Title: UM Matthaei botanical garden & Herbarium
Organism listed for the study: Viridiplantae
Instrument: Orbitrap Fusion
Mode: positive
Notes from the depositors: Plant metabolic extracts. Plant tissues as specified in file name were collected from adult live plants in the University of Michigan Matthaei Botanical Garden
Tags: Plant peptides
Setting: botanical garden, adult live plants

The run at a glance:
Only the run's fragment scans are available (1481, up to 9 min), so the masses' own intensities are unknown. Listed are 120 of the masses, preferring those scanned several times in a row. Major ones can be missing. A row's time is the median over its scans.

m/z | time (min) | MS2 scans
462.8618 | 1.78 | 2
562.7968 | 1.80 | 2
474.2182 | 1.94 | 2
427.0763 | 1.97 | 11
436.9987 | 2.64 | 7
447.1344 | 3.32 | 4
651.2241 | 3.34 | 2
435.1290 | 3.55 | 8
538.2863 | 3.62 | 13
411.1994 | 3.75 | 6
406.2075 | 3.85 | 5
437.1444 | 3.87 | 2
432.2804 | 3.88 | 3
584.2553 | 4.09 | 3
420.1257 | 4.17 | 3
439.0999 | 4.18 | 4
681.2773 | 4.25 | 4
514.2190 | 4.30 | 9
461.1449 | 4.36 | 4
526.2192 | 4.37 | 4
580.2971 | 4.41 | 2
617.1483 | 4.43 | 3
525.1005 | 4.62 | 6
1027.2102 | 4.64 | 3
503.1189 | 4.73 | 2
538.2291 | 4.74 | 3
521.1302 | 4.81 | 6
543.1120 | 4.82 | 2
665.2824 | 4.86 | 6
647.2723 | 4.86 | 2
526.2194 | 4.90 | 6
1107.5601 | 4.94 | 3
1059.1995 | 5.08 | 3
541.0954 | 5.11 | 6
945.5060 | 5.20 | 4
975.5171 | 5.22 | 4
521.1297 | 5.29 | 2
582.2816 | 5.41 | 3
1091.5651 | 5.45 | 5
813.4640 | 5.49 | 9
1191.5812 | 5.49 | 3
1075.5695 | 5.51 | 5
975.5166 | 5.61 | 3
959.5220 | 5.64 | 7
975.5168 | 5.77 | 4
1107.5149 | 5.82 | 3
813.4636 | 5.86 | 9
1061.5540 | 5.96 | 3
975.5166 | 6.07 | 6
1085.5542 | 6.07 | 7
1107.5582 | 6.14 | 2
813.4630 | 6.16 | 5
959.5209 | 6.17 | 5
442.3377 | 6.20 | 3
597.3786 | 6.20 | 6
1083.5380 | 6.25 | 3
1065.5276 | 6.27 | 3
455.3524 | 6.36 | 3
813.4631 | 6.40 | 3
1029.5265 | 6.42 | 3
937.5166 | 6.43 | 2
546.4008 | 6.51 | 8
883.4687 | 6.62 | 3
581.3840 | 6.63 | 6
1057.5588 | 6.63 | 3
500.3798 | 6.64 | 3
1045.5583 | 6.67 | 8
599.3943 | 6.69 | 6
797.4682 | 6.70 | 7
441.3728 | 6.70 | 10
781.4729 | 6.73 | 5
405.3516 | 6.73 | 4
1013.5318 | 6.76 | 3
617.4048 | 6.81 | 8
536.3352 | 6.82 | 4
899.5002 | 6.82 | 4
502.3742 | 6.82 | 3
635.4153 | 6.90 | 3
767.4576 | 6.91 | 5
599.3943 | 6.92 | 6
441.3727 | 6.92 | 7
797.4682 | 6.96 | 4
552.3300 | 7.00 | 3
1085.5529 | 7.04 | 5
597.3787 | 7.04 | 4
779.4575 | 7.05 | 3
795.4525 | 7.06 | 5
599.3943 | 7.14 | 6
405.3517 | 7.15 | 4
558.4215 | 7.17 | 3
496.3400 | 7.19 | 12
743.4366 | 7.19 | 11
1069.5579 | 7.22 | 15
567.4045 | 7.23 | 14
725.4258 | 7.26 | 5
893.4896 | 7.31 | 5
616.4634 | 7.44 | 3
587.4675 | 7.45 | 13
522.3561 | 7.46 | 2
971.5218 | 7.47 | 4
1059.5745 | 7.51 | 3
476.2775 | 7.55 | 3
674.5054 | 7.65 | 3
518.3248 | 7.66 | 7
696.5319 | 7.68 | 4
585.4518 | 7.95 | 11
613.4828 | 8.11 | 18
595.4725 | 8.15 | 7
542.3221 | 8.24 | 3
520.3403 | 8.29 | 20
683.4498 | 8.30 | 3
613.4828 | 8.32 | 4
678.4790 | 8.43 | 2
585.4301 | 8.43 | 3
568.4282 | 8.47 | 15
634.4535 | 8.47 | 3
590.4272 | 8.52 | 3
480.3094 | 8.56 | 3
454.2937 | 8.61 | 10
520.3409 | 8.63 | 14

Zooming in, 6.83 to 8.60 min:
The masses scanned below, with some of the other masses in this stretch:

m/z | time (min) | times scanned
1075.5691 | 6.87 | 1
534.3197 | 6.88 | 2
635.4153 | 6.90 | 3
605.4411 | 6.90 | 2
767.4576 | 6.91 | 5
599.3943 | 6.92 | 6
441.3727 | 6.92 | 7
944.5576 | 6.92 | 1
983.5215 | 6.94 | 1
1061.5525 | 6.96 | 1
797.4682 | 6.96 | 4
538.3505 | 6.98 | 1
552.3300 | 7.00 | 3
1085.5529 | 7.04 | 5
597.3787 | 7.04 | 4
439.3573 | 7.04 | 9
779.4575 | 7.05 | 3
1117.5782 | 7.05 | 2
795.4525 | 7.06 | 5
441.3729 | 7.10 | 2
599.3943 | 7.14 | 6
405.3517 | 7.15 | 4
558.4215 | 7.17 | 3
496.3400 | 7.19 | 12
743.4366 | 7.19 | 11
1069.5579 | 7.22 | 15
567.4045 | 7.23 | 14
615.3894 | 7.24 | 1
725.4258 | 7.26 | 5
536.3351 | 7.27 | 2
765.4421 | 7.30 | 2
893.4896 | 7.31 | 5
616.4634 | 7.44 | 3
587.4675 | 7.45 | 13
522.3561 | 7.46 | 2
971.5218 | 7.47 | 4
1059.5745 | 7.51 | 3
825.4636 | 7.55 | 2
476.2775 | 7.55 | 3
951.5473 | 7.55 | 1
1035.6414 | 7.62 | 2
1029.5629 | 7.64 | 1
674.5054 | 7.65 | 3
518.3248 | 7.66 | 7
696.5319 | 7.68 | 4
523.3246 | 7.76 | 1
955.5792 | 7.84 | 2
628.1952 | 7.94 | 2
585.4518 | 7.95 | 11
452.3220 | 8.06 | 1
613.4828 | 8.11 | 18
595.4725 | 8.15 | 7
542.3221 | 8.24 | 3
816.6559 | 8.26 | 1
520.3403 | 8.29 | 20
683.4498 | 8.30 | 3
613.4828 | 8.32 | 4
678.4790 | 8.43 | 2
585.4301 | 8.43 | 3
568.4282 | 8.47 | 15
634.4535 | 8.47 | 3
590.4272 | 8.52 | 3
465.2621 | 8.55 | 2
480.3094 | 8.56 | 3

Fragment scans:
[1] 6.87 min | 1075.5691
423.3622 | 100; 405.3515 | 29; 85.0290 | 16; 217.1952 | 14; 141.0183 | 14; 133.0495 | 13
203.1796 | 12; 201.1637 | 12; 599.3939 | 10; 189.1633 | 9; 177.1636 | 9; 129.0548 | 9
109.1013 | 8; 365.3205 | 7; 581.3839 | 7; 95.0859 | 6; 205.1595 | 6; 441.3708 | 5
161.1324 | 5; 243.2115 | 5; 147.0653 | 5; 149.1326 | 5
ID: [M+H]+ of C53H86O22; probably CC1OC(OC2CC(C)(C)CC3C4=CCC5C6(C)CCC(OC7OC(C(=O)O)C(O)C(O)C7OC7OC(CO)C(O)C(O)C7OC7OCC(O)C(O)C7O)C(C)(CO)C6CCC5(C)C4(C)CCC23C)C(O)C(O)C1O or a near isomer. Confidence 0.82.
Peak assignments: m/z 599.3939 C36H55O7+ | m/z 423.3622 C30H47O+ | m/z 405.3515 C30H45+ | m/z 365.3205 C27H41+ | m/z 243.2115 C18H27+ | m/z 217.1952 C16H25+ | m/z 205.1595 C14H21O+ | m/z 203.1796 C15H23+ | m/z 177.1636 C13H21+ | m/z 161.1324 C12H17+ | m/z 147.0653 C6H11O4+ | m/z 141.0183 C6H5O4+ | m/z 133.0495 C5H9O4+ | m/z 129.0548 C6H9O3+ | m/z 109.1013 C8H13+ | m/z 95.0859 C7H11+ | m/z 85.0290 C4H5O2+

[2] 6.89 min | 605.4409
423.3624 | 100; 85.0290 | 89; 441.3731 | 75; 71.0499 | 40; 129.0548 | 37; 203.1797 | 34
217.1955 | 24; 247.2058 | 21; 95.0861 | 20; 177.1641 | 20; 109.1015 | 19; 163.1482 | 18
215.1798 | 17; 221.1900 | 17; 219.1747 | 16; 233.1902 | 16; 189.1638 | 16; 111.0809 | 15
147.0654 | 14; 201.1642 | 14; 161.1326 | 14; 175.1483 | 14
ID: C36H61O7+; most likely C36H60O7 as [M+H]+. No structure assigned. Confidence 0.71.
Peak assignments: m/z 441.3731 C30H49O2+ (loss of C6H12O5) | m/z 423.3624 C30H47O+ (loss of C6H14O6) | m/z 247.2058 C17H27O+ | m/z 233.1902 C16H25O+ | m/z 221.1900 C15H25O+ | m/z 219.1747 C15H23O+ | m/z 217.1955 C16H25+ | m/z 215.1798 C16H23+ | m/z 203.1797 C15H23+ | m/z 189.1638 C14H21+ | m/z 177.1641 C13H21+ | m/z 175.1483 C13H19+ | m/z 163.1482 C12H19+ | m/z 161.1326 C12H17+ | m/z 147.0654 C6H11O4+ | m/z 129.0548 C6H9O3+ | m/z 111.0809 C7H11O+ | m/z 109.1015 C8H13+ | m/z 95.0861 C7H11+ | m/z 85.0290 C4H5O2+ | m/z 71.0499 C4H7O+

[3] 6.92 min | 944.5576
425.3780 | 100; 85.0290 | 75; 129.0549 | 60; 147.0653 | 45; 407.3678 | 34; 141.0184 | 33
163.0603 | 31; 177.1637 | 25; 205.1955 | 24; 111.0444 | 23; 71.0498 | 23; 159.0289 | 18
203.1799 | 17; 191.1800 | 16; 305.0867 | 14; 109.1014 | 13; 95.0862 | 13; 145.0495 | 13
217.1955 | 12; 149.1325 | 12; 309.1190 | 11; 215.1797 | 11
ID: Level 2: C48H78O17 | [M+NH4]+ | C12(C)CCC3C(C)(C)C(OC4OC(C(=O)O)C(O)C(O)C4OC4OC(CO)C(O)C(O)C4OC4OC(C)C(O)C(O)C4O)CCC3(C)C1CC=C1C3CC(C)(C)CC(O)C3(C)CCC12C Regioisomers cannot be ruled out by MS2.
Peak assignments: m/z 425.3780 C30H49O+ | m/z 407.3678 C30H47+ | m/z 309.1190 C12H21O9+ | m/z 305.0867 C12H17O9+ | m/z 217.1955 C16H25+ | m/z 215.1797 C16H23+ | m/z 205.1955 C15H25+ | m/z 203.1799 C15H23+ | m/z 191.1800 C14H23+ | m/z 177.1637 C13H21+ | m/z 163.0603 C6H11O5+ | m/z 159.0289 C6H7O5+ | m/z 147.0653 C6H11O4+ | m/z 145.0495 C6H9O4+ | m/z 141.0184 C6H5O4+ | m/z 129.0549 C6H9O3+ | m/z 111.0444 C6H7O2+ | m/z 109.1014 C8H13+ | m/z 85.0290 C4H5O2+ | m/z 71.0498 C4H7O+

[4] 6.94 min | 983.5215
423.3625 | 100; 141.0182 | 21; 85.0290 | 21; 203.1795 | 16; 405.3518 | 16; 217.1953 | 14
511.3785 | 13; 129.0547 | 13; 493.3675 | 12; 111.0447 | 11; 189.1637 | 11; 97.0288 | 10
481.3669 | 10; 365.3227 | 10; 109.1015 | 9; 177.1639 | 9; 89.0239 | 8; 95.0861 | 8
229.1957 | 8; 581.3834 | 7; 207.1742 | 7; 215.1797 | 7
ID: Ion formula probably C50H79O19+. Confidence 0.53.
Peak assignments: m/z 581.3834 C36H53O6+ | m/z 511.3785 C33H51O4+ | m/z 493.3675 C33H49O3+ | m/z 481.3669 C32H49O3+ | m/z 423.3625 C30H47O+ | m/z 405.3518 C30H45+ | m/z 365.3227 C27H41+ | m/z 229.1957 C17H25+ | m/z 217.1953 C16H25+ | m/z 215.1797 C16H23+ | m/z 207.1742 C14H23O+ | m/z 203.1795 C15H23+ | m/z 189.1637 C14H21+ | m/z 177.1639 C13H21+ | m/z 141.0182 C6H5O4+ | m/z 129.0547 C6H9O3+ | m/z 111.0447 C6H7O2+ | m/z 109.1015 C8H13+ | m/z 97.0288 C5H5O2+ | m/z 95.0861 C7H11+ | m/z 89.0239 C3H5O3+ | m/z 85.0290 C4H5O2+

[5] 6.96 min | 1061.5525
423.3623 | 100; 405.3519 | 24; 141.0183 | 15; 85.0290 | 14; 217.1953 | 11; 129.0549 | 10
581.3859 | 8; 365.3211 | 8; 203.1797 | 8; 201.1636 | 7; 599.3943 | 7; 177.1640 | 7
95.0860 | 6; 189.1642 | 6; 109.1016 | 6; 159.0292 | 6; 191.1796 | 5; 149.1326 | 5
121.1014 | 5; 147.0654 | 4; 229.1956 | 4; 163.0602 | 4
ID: C52H85O22+; most likely C52H84O22 as [M+H]+. No structure assigned. Confidence 0.80.
Peak assignments: m/z 599.3943 C36H55O7+ | m/z 423.3623 C30H47O+ | m/z 405.3519 C30H45+ | m/z 365.3211 C27H41+ | m/z 217.1953 C16H25+ | m/z 203.1797 C15H23+ | m/z 191.1796 C14H23+ | m/z 189.1642 C14H21+ | m/z 177.1640 C13H21+ | m/z 159.0292 C6H7O5+ | m/z 147.0654 C6H11O4+ | m/z 141.0183 C6H5O4+ | m/z 129.0549 C6H9O3+ | m/z 121.1014 C9H13+ | m/z 109.1016 C8H13+ | m/z 95.0860 C7H11+ | m/z 85.0290 C4H5O2+

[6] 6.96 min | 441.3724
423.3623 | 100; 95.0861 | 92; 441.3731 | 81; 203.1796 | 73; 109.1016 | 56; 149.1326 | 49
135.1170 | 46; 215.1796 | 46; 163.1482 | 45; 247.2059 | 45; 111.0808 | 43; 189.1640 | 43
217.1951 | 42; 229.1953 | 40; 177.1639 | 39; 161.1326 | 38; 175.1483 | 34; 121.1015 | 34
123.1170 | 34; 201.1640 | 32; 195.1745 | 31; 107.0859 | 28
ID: Ion formula C30H49O2+; adduct and structure open. Confidence 1.00.
Peak assignments: m/z 441.3731 precursor | m/z 423.3623 C30H47O+ (loss of H2O) | m/z 247.2059 C17H27O+ (loss of C13H22O) | m/z 229.1953 C17H25+ | m/z 217.1951 C16H25+ | m/z 215.1796 C16H23+ | m/z 203.1796 C15H23+ | m/z 195.1745 C13H23O+ | m/z 189.1640 C14H21+ | m/z 177.1639 C13H21+ | m/z 175.1483 C13H19+ | m/z 163.1482 C12H19+ | m/z 161.1326 C12H17+ | m/z 123.1170 C9H15+ | m/z 121.1015 C9H13+ | m/z 111.0808 C7H11O+ | m/z 109.1016 C8H13+ | m/z 107.0859 C8H11+ | m/z 95.0861 C7H11+

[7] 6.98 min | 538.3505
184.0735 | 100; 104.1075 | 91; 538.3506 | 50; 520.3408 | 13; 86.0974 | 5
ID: Lipid LPC 18:1;O (C26H52NO8P, [M+H]+); chains and positions are not fixed. Confidence 0.91.
Peak assignments: m/z 538.3506 precursor | m/z 520.3408 C26H51NO7P+ (loss of H2O) | m/z 184.0735 C5H15NO4P+ | m/z 104.1075 C5H14NO+ | m/z 86.0974 C5H12N+

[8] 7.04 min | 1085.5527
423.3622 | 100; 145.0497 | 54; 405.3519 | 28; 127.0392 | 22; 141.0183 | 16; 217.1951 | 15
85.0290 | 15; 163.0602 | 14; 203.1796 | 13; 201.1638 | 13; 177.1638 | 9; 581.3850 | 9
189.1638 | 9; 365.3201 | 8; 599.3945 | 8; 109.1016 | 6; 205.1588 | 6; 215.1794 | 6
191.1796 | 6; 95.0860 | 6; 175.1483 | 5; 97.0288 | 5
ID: Tentatively CC1=C(O)C(=O)CC(OC2CC(C)(C)CC3C4=CCC5C6(C)CCC(OC7OC(C(=O)O)C(O)C(O)C7OC7OC(CO)C(O)C(O)C7OC7OC(CO)C(O)C(O)C7O)C(C)(CO)C6CCC5(C)C4(C)CCC23C)O1 or a related isomer (C54H84O22, [M+H]+). Confidence 0.51.
Peak assignments: m/z 599.3945 C36H55O7+ | m/z 423.3622 C30H47O+ | m/z 405.3519 C30H45+ | m/z 365.3201 C27H41+ | m/z 217.1951 C16H25+ | m/z 215.1794 C16H23+ | m/z 205.1588 C14H21O+ | m/z 203.1796 C15H23+ | m/z 191.1796 C14H23+ | m/z 189.1638 C14H21+ | m/z 177.1638 C13H21+ | m/z 175.1483 C13H19+ | m/z 163.0602 C6H11O5+ | m/z 145.0497 C6H9O4+ | m/z 141.0183 C6H5O4+ | m/z 127.0392 C6H7O3+ | m/z 109.1016 C8H13+ | m/z 97.0288 C5H5O2+ | m/z 95.0860 C7H11+ | m/z 85.0290 C4H5O2+

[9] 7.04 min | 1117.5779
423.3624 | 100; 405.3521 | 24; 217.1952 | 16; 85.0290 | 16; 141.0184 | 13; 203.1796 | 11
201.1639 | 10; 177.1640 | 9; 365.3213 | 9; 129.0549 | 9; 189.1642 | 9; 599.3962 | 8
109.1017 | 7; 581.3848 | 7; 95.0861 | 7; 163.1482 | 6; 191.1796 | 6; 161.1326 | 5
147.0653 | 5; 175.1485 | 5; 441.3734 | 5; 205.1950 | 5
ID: C55H89O23+; most likely C55H88O23 as [M+H]+. No structure assigned. Confidence 0.77.
Peak assignments: m/z 441.3734 C30H49O2+ | m/z 423.3624 C30H47O+ | m/z 405.3521 C30H45+ | m/z 365.3213 C27H41+ | m/z 217.1952 C16H25+ | m/z 205.1950 C15H25+ | m/z 203.1796 C15H23+ | m/z 191.1796 C14H23+ | m/z 189.1642 C14H21+ | m/z 177.1640 C13H21+ | m/z 175.1485 C13H19+ | m/z 163.1482 C12H19+ | m/z 161.1326 C12H17+ | m/z 147.0653 C6H11O4+ | m/z 141.0184 C6H5O4+ | m/z 129.0549 C6H9O3+ | m/z 109.1017 C8H13+ | m/z 95.0861 C7H11+ | m/z 85.0290 C4H5O2+

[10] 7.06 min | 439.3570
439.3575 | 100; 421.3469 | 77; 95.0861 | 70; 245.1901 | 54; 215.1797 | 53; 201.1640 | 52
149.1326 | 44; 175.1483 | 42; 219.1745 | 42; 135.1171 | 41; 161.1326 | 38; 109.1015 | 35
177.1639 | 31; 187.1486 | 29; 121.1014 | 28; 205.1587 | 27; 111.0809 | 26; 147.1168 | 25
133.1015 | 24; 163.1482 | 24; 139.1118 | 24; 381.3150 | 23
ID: Ion formula C30H47O2+; adduct and structure open. Confidence 1.00.
Peak assignments: m/z 439.3575 precursor | m/z 421.3469 C30H45O+ (loss of H2O) | m/z 381.3150 C27H41O+ (loss of C3H6O) | m/z 245.1901 C17H25O+ (loss of C13H22O) | m/z 219.1745 C15H23O+ | m/z 215.1797 C16H23+ | m/z 205.1587 C14H21O+ | m/z 187.1486 C14H19+ | m/z 177.1639 C13H21+ | m/z 175.1483 C13H19+ | m/z 163.1482 C12H19+ | m/z 161.1326 C12H17+ | m/z 147.1168 C11H15+ | m/z 139.1118 C9H15O+ | m/z 133.1015 C10H13+ | m/z 121.1014 C9H13+ | m/z 111.0809 C7H11O+ | m/z 109.1015 C8H13+ | m/z 95.0861 C7H11+

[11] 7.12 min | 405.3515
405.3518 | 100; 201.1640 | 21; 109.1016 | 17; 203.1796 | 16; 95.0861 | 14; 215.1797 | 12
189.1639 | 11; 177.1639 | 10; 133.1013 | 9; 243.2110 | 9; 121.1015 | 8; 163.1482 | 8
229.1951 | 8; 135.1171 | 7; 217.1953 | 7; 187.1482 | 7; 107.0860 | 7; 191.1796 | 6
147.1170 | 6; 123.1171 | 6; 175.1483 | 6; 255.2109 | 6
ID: Ion formula C30H45+; adduct and structure open. Confidence 0.98.
Peak assignments: m/z 405.3518 precursor | m/z 255.2109 C19H27+ (loss of C11H18) | m/z 243.2110 C18H27+ (loss of C12H18) | m/z 229.1951 C17H25+ (loss of C13H20) | m/z 217.1953 C16H25+ (loss of C14H20) | m/z 215.1797 C16H23+ (loss of C14H22) | m/z 203.1796 C15H23+ | m/z 191.1796 C14H23+ | m/z 189.1639 C14H21+ | m/z 187.1482 C14H19+ | m/z 177.1639 C13H21+ | m/z 175.1483 C13H19+ | m/z 163.1482 C12H19+ | m/z 147.1170 C11H15+ | m/z 133.1013 C10H13+ | m/z 123.1171 C9H15+ | m/z 121.1015 C9H13+ | m/z 109.1016 C8H13+ | m/z 107.0860 C8H11+ | m/z 95.0861 C7H11+

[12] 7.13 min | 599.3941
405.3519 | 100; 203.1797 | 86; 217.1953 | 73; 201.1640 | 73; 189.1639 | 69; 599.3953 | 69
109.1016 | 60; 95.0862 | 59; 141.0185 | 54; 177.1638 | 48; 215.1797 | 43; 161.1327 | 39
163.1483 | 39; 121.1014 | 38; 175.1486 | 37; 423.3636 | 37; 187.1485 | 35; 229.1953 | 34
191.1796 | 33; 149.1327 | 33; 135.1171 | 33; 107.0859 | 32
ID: Ion formula C36H55O7+; adduct and structure open. Confidence 1.00.
Peak assignments: m/z 599.3953 precursor | m/z 423.3636 C30H47O+ (loss of C6H8O6) | m/z 405.3519 C30H45+ (loss of C6H10O7) | m/z 229.1953 C17H25+ | m/z 217.1953 C16H25+ | m/z 215.1797 C16H23+ | m/z 203.1797 C15H23+ | m/z 191.1796 C14H23+ | m/z 189.1639 C14H21+ | m/z 187.1485 C14H19+ | m/z 177.1638 C13H21+ | m/z 175.1486 C13H19+ | m/z 163.1483 C12H19+ | m/z 161.1327 C12H17+ | m/z 141.0185 C6H5O4+ | m/z 121.1014 C9H13+ | m/z 109.1016 C8H13+ | m/z 107.0859 C8H11+ | m/z 95.0862 C7H11+

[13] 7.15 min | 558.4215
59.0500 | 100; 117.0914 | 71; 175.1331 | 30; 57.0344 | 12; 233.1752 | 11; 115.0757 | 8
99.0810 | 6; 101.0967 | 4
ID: [M+NH4]+ of C27H56O10, probably PPG (9), CC(O)COC(C)COC(C)COC(C)COC(C)COC(C)COC(C)COC(C)COC(C)CO. Confidence 0.88.
Peak assignments: m/z 233.1752 C12H25O4+ | m/z 175.1331 C9H19O3+ | m/z 117.0914 C6H13O2+ | m/z 115.0757 C6H11O2+ | m/z 101.0967 C6H13O+ | m/z 99.0810 C6H11O+ | m/z 59.0500 C3H7O+ | m/z 57.0344 C3H5O+
Chance of each structure for C27H56O10 [M+NH4]+: PPG (9), CC(O)COC(C)COC(C)COC(C)COC(C)COC(C)COC(C)COC(C)COC(C)CO, p=0.88 | something else, p=0.12

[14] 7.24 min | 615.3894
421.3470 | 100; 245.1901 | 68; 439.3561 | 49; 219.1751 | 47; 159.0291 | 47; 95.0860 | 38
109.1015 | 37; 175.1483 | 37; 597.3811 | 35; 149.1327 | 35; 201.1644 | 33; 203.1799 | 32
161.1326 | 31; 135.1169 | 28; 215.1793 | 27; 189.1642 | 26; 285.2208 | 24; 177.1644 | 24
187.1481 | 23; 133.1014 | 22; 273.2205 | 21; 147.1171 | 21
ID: Ion formula C36H55O8+; adduct and structure open. Confidence 1.00.
Peak assignments: m/z 597.3811 C36H53O7+ (loss of H2O) | m/z 421.3470 C30H45O+ (loss of C6H10O7) | m/z 285.2208 C20H29O+ | m/z 245.1901 C17H25O+ | m/z 219.1751 C15H23O+ | m/z 215.1793 C16H23+ | m/z 203.1799 C15H23+ | m/z 189.1642 C14H21+ | m/z 187.1481 C14H19+ | m/z 177.1644 C13H21+ | m/z 175.1483 C13H19+ | m/z 161.1326 C12H17+ | m/z 159.0291 C6H7O5+ | m/z 147.1171 C11H15+ | m/z 133.1014 C10H13+ | m/z 109.1015 C8H13+ | m/z 95.0860 C7H11+

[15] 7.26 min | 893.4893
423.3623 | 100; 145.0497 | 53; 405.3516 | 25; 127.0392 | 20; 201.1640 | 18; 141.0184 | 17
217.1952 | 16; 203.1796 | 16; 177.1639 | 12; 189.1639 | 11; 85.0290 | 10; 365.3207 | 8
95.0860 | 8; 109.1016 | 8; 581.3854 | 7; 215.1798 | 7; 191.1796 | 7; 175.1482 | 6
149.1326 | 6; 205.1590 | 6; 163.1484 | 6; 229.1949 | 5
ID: Ion formula probably C47H73O16+. Confidence 0.72.
Peak assignments: m/z 581.3854 C36H53O6+ | m/z 423.3623 C30H47O+ | m/z 405.3516 C30H45+ | m/z 365.3207 C27H41+ | m/z 229.1949 C17H25+ | m/z 217.1952 C16H25+ | m/z 215.1798 C16H23+ | m/z 205.1590 C14H21O+ | m/z 203.1796 C15H23+ | m/z 191.1796 C14H23+ | m/z 189.1639 C14H21+ | m/z 177.1639 C13H21+ | m/z 175.1482 C13H19+ | m/z 163.1484 C12H19+ | m/z 145.0497 C6H9O4+ | m/z 141.0184 C6H5O4+ | m/z 127.0392 C6H7O3+ | m/z 109.1016 C8H13+ | m/z 95.0860 C7H11+ | m/z 85.0290 C4H5O2+

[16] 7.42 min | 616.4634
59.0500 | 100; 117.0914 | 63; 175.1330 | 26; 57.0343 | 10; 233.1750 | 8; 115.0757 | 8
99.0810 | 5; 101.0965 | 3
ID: [M+NH4]+ of C30H62O11, probably PPG (10), CC(O)COC(C)COC(C)COC(C)COC(C)COC(C)COC(C)COC(C)COC(C)COC(C)CO. Confidence 0.81.
Peak assignments: m/z 233.1750 C12H25O4+ | m/z 175.1330 C9H19O3+ | m/z 117.0914 C6H13O2+ | m/z 115.0757 C6H11O2+ | m/z 99.0810 C6H11O+ | m/z 59.0500 C3H7O+ | m/z 57.0343 C3H5O+
Chance of each structure for C30H62O11 [M+NH4]+: PPG (10), CC(O)COC(C)COC(C)COC(C)COC(C)COC(C)COC(C)COC(C)COC(C)COC(C)CO, p=0.81 | CC(O)COC(C)COC(C)COC(C)COC(C)COCC(C)OCC(C)OCC(C)OCC(C)OCC(C)O, p=0.06 | something else, p=0.13

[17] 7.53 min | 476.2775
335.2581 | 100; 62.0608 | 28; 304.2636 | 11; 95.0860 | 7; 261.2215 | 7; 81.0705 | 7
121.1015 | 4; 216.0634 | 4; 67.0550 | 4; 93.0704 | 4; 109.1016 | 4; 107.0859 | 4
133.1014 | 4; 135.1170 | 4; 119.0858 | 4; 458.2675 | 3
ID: Lipid: LPE 18:3 (C23H42NO7P, [M+H]+).
Peak assignments: m/z 335.2581 C21H35O3+ (loss of C2H8NO4P) | m/z 304.2636 C20H34NO+ (loss of C3H9O6P) | m/z 261.2215 C18H29O+ | m/z 216.0634 C5H15NO6P+ | m/z 121.1015 C9H13+ | m/z 109.1016 C8H13+ | m/z 107.0859 C8H11+ | m/z 95.0860 C7H11+ | m/z 93.0704 C7H9+ | m/z 81.0705 C6H9+ | m/z 67.0550 C5H7+ | m/z 62.0608 C2H8NO+

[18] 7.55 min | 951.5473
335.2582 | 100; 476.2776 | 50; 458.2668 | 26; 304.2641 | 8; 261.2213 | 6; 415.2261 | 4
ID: Appears at about the same time as scan 17, and the two masses fit one molecule, C23H42NO7P, as [M+H]+ there and [2M+H]+ here. Probably LPE 18:3, C23H42NO7P, as [2M+H]+. Another ion of the same compound would help confirm this. Confidence 0.73.
Peak assignments: m/z 476.2776 C23H43NO7P+ | m/z 458.2668 C23H41NO6P+ | m/z 335.2582 C21H35O3+ | m/z 304.2641 C20H34NO+ | m/z 261.2213 C18H29O+

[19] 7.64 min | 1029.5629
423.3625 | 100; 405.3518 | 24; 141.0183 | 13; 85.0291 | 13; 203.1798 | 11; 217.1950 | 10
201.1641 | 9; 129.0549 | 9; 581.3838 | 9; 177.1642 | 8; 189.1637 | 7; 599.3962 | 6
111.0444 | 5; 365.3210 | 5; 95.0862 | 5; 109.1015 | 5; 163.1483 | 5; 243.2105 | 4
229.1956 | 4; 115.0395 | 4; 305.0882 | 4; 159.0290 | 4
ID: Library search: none. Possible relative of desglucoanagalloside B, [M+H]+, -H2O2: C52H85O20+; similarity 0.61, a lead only. No confident formula. By mass alone: 129.0549 C6H9O3+, 111.0444 C6H7O2+, 95.0862 C7H11+, 85.0291 C4H5O2+.

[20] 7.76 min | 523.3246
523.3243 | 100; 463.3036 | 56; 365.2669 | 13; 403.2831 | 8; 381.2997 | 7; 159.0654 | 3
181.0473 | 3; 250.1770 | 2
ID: C27H48NaO8+; most likely C27H48O8 as [M+Na]+. No structure assigned. Confidence 0.99.
Peak assignments: m/z 523.3243 precursor | m/z 463.3036 C25H44NaO6+ (loss of C2H4O2) | m/z 403.2831 C23H40NaO4+ (loss of C4H8O4) | m/z 365.2669 C20H38NaO4+ (loss of C7H10O4) | m/z 181.0473 C7H10NaO4+ | m/z 159.0654 C7H11O4+

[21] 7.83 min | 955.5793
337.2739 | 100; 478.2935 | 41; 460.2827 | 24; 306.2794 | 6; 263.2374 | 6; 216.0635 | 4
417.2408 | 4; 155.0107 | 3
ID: Ion formula probably C46H89N2O14P2+. Confidence 0.82.
Peak assignments: m/z 478.2935 C23H45NO7P+ | m/z 460.2827 C23H43NO6P+ | m/z 337.2739 C21H37O3+ | m/z 306.2794 C20H36NO+ | m/z 263.2374 C18H31O+

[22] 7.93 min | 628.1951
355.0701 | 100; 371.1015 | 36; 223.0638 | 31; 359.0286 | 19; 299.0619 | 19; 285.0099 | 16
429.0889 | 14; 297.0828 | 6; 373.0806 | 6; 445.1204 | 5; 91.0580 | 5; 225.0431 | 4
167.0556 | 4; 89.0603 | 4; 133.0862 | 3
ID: Likely siloxane background ion. Confidence 0.95.

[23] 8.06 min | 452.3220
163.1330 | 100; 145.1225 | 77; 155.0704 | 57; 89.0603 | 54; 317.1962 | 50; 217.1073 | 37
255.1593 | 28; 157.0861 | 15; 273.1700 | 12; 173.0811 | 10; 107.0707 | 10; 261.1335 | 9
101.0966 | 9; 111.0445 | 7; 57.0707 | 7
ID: [M+NH4]+ of C22H42O8, probably Bis[2-(2-butoxyethoxy)ethyl] hexandioate, CCCCOCCOCCOC(=O)CCCCC(=O)OCCOCCOCCCC. Confidence 0.70.
Peak assignments: m/z 217.1073 C10H17O5+ | m/z 173.0811 C8H13O4+ | m/z 163.1330 C8H19O3+ | m/z 157.0861 C8H13O3+ | m/z 155.0704 C8H11O3+ | m/z 145.1225 C8H17O2+ | m/z 111.0445 C6H7O2+ | m/z 107.0707 C4H11O3+ | m/z 101.0966 C6H13O+ | m/z 89.0603 C4H9O2+ | m/z 57.0707 C4H9+
Chance of each structure for C22H42O8 [M+NH4]+: Bis[2-(2-butoxyethoxy)ethyl] hexandioate, CCCCOCCOCCOC(=O)CCCCC(=O)OCCOCCOCCCC, p=0.70 | bis[2-(2-butoxyethoxy)ethyl] 2-propylpropanedioate, CCCCOCCOCCOC(=O)C(CCC)C(=O)OCCOCCOCCCC, p=0.03 | something else, p=0.27

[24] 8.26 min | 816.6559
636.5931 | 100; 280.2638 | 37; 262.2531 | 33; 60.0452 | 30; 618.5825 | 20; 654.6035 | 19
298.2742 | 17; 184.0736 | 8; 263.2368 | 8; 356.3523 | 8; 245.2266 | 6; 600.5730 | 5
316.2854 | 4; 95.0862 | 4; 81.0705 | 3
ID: Tentatively the lipid HexCer 40:1;O4 (C46H89NO10, [M+H]+). Confidence 0.67.
Peak assignments: m/z 654.6035 C40H80NO5+ (loss of C6H10O5) | m/z 636.5931 C40H78NO4+ (loss of C6H12O6) | m/z 618.5825 C40H76NO3+ (loss of C6H14O7) | m/z 356.3523 C22H46NO2+ | m/z 298.2742 C18H36NO2+ | m/z 280.2638 C18H34NO+ | m/z 263.2368 C18H31O+ | m/z 262.2531 C18H32N+ | m/z 245.2266 C18H29+ | m/z 60.0452 C2H6NO+

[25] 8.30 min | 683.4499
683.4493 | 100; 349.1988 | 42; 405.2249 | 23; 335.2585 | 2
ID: C39H64NaO8+; most likely C39H64O8 as [M+Na]+. No structure assigned. Confidence 0.74.
Peak assignments: m/z 683.4493 precursor | m/z 405.2249 C21H34NaO6+ | m/z 349.1988 C18H30NaO5+ | m/z 335.2585 C21H35O3+
Chance of each structure for C39H64O8 [M+Na]+: CCC=CCC=CCC=CCCCCCCCC(=O)OCC(O)COC(=O)CC=CCC1C(O)CC(O)C1C=CC(O)CCCCC (in silico), p=0.08 | CCC=CCC=CCC=CCCCCCCCC(=O)OC(CO)COC(=O)CC=CCC1C(O)CC(O)C1C=CC(O)CCCCC (in silico), p=0.07 | CCC=CCC=CCC=CCCCCCCCC(=O)OCC(CO)OC(=O)CC=CCC1C(O)CC(O)C1C=CC(O)CCCCC (in silico), p=0.03 | something else, p=0.82

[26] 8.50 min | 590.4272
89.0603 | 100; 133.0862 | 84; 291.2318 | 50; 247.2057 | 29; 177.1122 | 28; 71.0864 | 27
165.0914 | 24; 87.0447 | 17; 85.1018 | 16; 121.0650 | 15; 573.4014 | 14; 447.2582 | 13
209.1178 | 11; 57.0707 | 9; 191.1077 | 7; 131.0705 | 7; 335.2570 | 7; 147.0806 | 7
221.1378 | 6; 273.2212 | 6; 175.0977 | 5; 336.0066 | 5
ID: Tentatively CCCCCCCCCc1ccc(OCCOCCOCCOCCOCCOCCOCCOCCO)cc1 or a related isomer (C31H56O9, [M+NH4]+). Confidence 0.52.
Peak assignments: m/z 573.4014 C31H57O9+ (loss of NH3) | m/z 447.2582 C22H39O9+ (loss of C9H21N) | m/z 291.2318 C19H31O2+ | m/z 273.2212 C19H29O+ | m/z 247.2057 C17H27O+ | m/z 209.1178 C12H17O3+ | m/z 191.1077 C12H15O2+ | m/z 175.0977 C8H15O4+ | m/z 165.0914 C10H13O2+ | m/z 147.0806 C10H11O+ | m/z 131.0705 C6H11O3+ | m/z 121.0650 C8H9O+ | m/z 87.0447 C4H7O2+ | m/z 85.1018 C6H13+ | m/z 71.0864 C5H11+ | m/z 57.0707 C4H9+
Chance of each structure for C31H56O9 [M+NH4]+: CCCCCCCCCc1ccc(OCCOCCOCCOCCOCCOCCOCCOCCO)cc1, p=0.30 | CCCCCCC(C)(C)c1ccc(OCCOCCOCCOCCOCCOCCOCCOCCO)cc1, p=0.20 | something else, p=0.50

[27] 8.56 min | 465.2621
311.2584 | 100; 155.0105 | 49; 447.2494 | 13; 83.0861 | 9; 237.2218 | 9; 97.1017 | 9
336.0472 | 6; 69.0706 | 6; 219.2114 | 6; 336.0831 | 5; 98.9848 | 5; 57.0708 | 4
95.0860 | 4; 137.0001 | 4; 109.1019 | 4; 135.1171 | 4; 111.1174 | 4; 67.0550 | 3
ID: Tentatively the lipid LPG 16:1 (C22H43O9P, [M+H-H2O]+). Confidence 0.60.
Peak assignments: m/z 311.2584 C19H35O3+ (loss of C3H7O5P) | m/z 237.2218 C16H29O+ | m/z 219.2114 C16H27+ | m/z 155.0105 C3H8O5P+ | m/z 98.9848 H4O4P+ | m/z 97.1017 C7H13+ | m/z 83.0861 C6H11+ | m/z 69.0706 C5H9+ | m/z 57.0708 C4H9+

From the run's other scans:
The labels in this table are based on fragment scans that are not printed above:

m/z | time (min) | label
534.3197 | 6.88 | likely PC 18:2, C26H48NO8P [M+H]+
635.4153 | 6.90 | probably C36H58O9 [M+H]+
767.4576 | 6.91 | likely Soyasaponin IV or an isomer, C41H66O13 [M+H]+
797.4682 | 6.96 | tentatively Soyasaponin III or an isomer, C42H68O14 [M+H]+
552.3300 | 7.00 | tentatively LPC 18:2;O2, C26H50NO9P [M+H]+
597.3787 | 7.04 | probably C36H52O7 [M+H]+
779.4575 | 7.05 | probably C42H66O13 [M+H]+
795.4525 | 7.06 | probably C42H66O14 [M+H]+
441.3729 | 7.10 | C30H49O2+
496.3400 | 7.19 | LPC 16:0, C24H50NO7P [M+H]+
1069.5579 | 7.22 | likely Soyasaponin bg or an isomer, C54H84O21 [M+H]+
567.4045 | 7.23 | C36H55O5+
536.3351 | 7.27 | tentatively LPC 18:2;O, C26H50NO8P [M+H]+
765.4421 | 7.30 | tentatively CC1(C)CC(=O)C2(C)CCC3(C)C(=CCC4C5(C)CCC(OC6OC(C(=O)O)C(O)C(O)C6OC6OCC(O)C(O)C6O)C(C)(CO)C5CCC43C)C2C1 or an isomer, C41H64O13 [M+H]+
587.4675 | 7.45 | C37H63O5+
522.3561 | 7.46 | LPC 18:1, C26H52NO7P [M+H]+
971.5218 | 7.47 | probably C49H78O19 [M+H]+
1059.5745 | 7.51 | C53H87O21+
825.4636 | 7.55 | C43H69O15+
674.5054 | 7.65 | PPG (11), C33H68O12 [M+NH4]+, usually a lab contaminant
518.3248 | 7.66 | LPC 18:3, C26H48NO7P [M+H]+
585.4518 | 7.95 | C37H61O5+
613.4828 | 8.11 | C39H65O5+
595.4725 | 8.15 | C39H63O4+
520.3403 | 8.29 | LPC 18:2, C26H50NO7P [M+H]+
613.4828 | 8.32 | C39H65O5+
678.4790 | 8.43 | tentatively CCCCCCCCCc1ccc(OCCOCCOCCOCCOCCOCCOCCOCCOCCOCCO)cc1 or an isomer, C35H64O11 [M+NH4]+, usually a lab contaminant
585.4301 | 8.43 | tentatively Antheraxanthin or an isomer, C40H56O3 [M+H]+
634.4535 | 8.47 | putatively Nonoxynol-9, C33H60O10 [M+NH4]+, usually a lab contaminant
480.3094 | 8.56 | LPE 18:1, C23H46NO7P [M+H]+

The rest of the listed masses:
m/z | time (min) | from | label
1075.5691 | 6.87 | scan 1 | likely CC1OC(OC2CC(C)(C)CC3C4=CCC5C6(C)CCC(OC7OC(C(=O)O)C(O)C(O)C7OC7OC(CO)C(O)C(O)C7OC7OCC(O)C(O)C7O)C(C)(CO)C6CCC5(C)C4(C)CCC23C)C(O)C(O)C1O or an isomer, C53H86O22 [M+H]+
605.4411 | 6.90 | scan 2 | probably C36H60O7 [M+H]+
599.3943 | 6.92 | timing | probably [M+H-2H2O]+ of the molecule that gives 635.4153 (C36H58O9)
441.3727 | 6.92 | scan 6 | C30H49O2+
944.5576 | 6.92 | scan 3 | putatively CC1OC(OC2C(OC3C(OC4CCC5(C)C(CCC6(C)C5CC=C5C7CC(C)(C)CC(O)C7(C)CCC56C)C4(C)C)OC(C(=O)O)C(O)C3O)OC(CO)C(O)C2O)C(O)C(O)C1O or an isomer, C48H78O17 [M+NH4]+
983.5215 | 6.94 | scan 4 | tentatively C50H79O19+
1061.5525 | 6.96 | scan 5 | probably C52H84O22 [M+H]+
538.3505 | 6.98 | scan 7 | LPC 18:1;O, C26H52NO8P [M+H]+
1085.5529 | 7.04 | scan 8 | tentatively CC1=C(O)C(=O)CC(OC2CC(C)(C)CC3C4=CCC5C6(C)CCC(OC7OC(C(=O)O)C(O)C(O)C7OC7OC(CO)C(O)C(O)C7OC7OC(CO)C(O)C(O)C7O)C(C)(CO)C6CCC5(C)C4(C)CCC23C)O1 or an isomer, C54H84O22 [M+H]+
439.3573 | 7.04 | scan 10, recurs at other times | C30H47O2+ (perhaps background, or a peak's tail)
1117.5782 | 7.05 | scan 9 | probably C55H88O23 [M+H]+
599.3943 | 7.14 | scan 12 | C36H55O7+
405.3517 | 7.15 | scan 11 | C30H45+
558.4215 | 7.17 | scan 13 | likely PPG (9), C27H56O10 [M+NH4]+, usually a lab contaminant
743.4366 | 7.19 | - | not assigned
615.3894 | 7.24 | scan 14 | C36H55O8+
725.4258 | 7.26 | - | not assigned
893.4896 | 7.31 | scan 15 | tentatively C47H73O16+
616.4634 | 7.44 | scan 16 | likely PPG (10), C30H62O11 [M+NH4]+, usually a lab contaminant
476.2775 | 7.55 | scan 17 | LPE 18:3, C23H42NO7P [M+H]+
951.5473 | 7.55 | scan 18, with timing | probably [2M+H]+ of the molecule that gives 476.2775 (LPE 18:3)
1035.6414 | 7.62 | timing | probably [2M+H]+ of the molecule that gives 518.3248 (LPC 18:3)
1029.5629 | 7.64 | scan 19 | not assigned
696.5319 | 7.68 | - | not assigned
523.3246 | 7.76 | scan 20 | probably C27H48O8 [M+Na]+
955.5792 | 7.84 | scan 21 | tentatively C46H89N2O14P2+
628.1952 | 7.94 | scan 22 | probably a siloxane background ion
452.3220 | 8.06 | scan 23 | likely Bis[2-(2-butoxyethoxy)ethyl] hexandioate, C22H42O8 [M+NH4]+, usually a lab contaminant
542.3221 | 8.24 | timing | probably [M+Na]+ of the molecule that gives 520.3403 (LPC 18:2)
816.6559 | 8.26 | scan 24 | tentatively HexCer 40:1;O4, C46H89NO10 [M+H]+
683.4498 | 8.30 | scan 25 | probably C39H64O8 [M+Na]+
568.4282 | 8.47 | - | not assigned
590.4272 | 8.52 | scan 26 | tentatively CCCCCCCCCc1ccc(OCCOCCOCCOCCOCCOCCOCCOCCO)cc1 or an isomer, C31H56O9 [M+NH4]+, usually a lab contaminant
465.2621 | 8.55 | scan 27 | tentatively LPG 16:1, C22H43O9P [M+H-H2O]+

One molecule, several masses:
- At 6.90 min, 2 masses probably come from one molecule, C36H58O9: 635.4153 [M+H]+ and 599.3943 [M+H-2H2O]+.
- At 7.55 min, 2 masses probably come from one molecule, LPE 18:3 (C23H42NO7P): 476.2775 [M+H]+ and 951.5473 [2M+H]+.
- At 7.66 min, 2 masses probably come from one molecule, LPC 18:3 (C26H48NO7P): 518.3248 [M+H]+ and 1035.6414 [2M+H]+.
- At 8.29 min, 2 masses probably come from one molecule, LPC 18:2 (C26H50NO7P): 520.3403 [M+H]+ and 542.3221 [M+Na]+.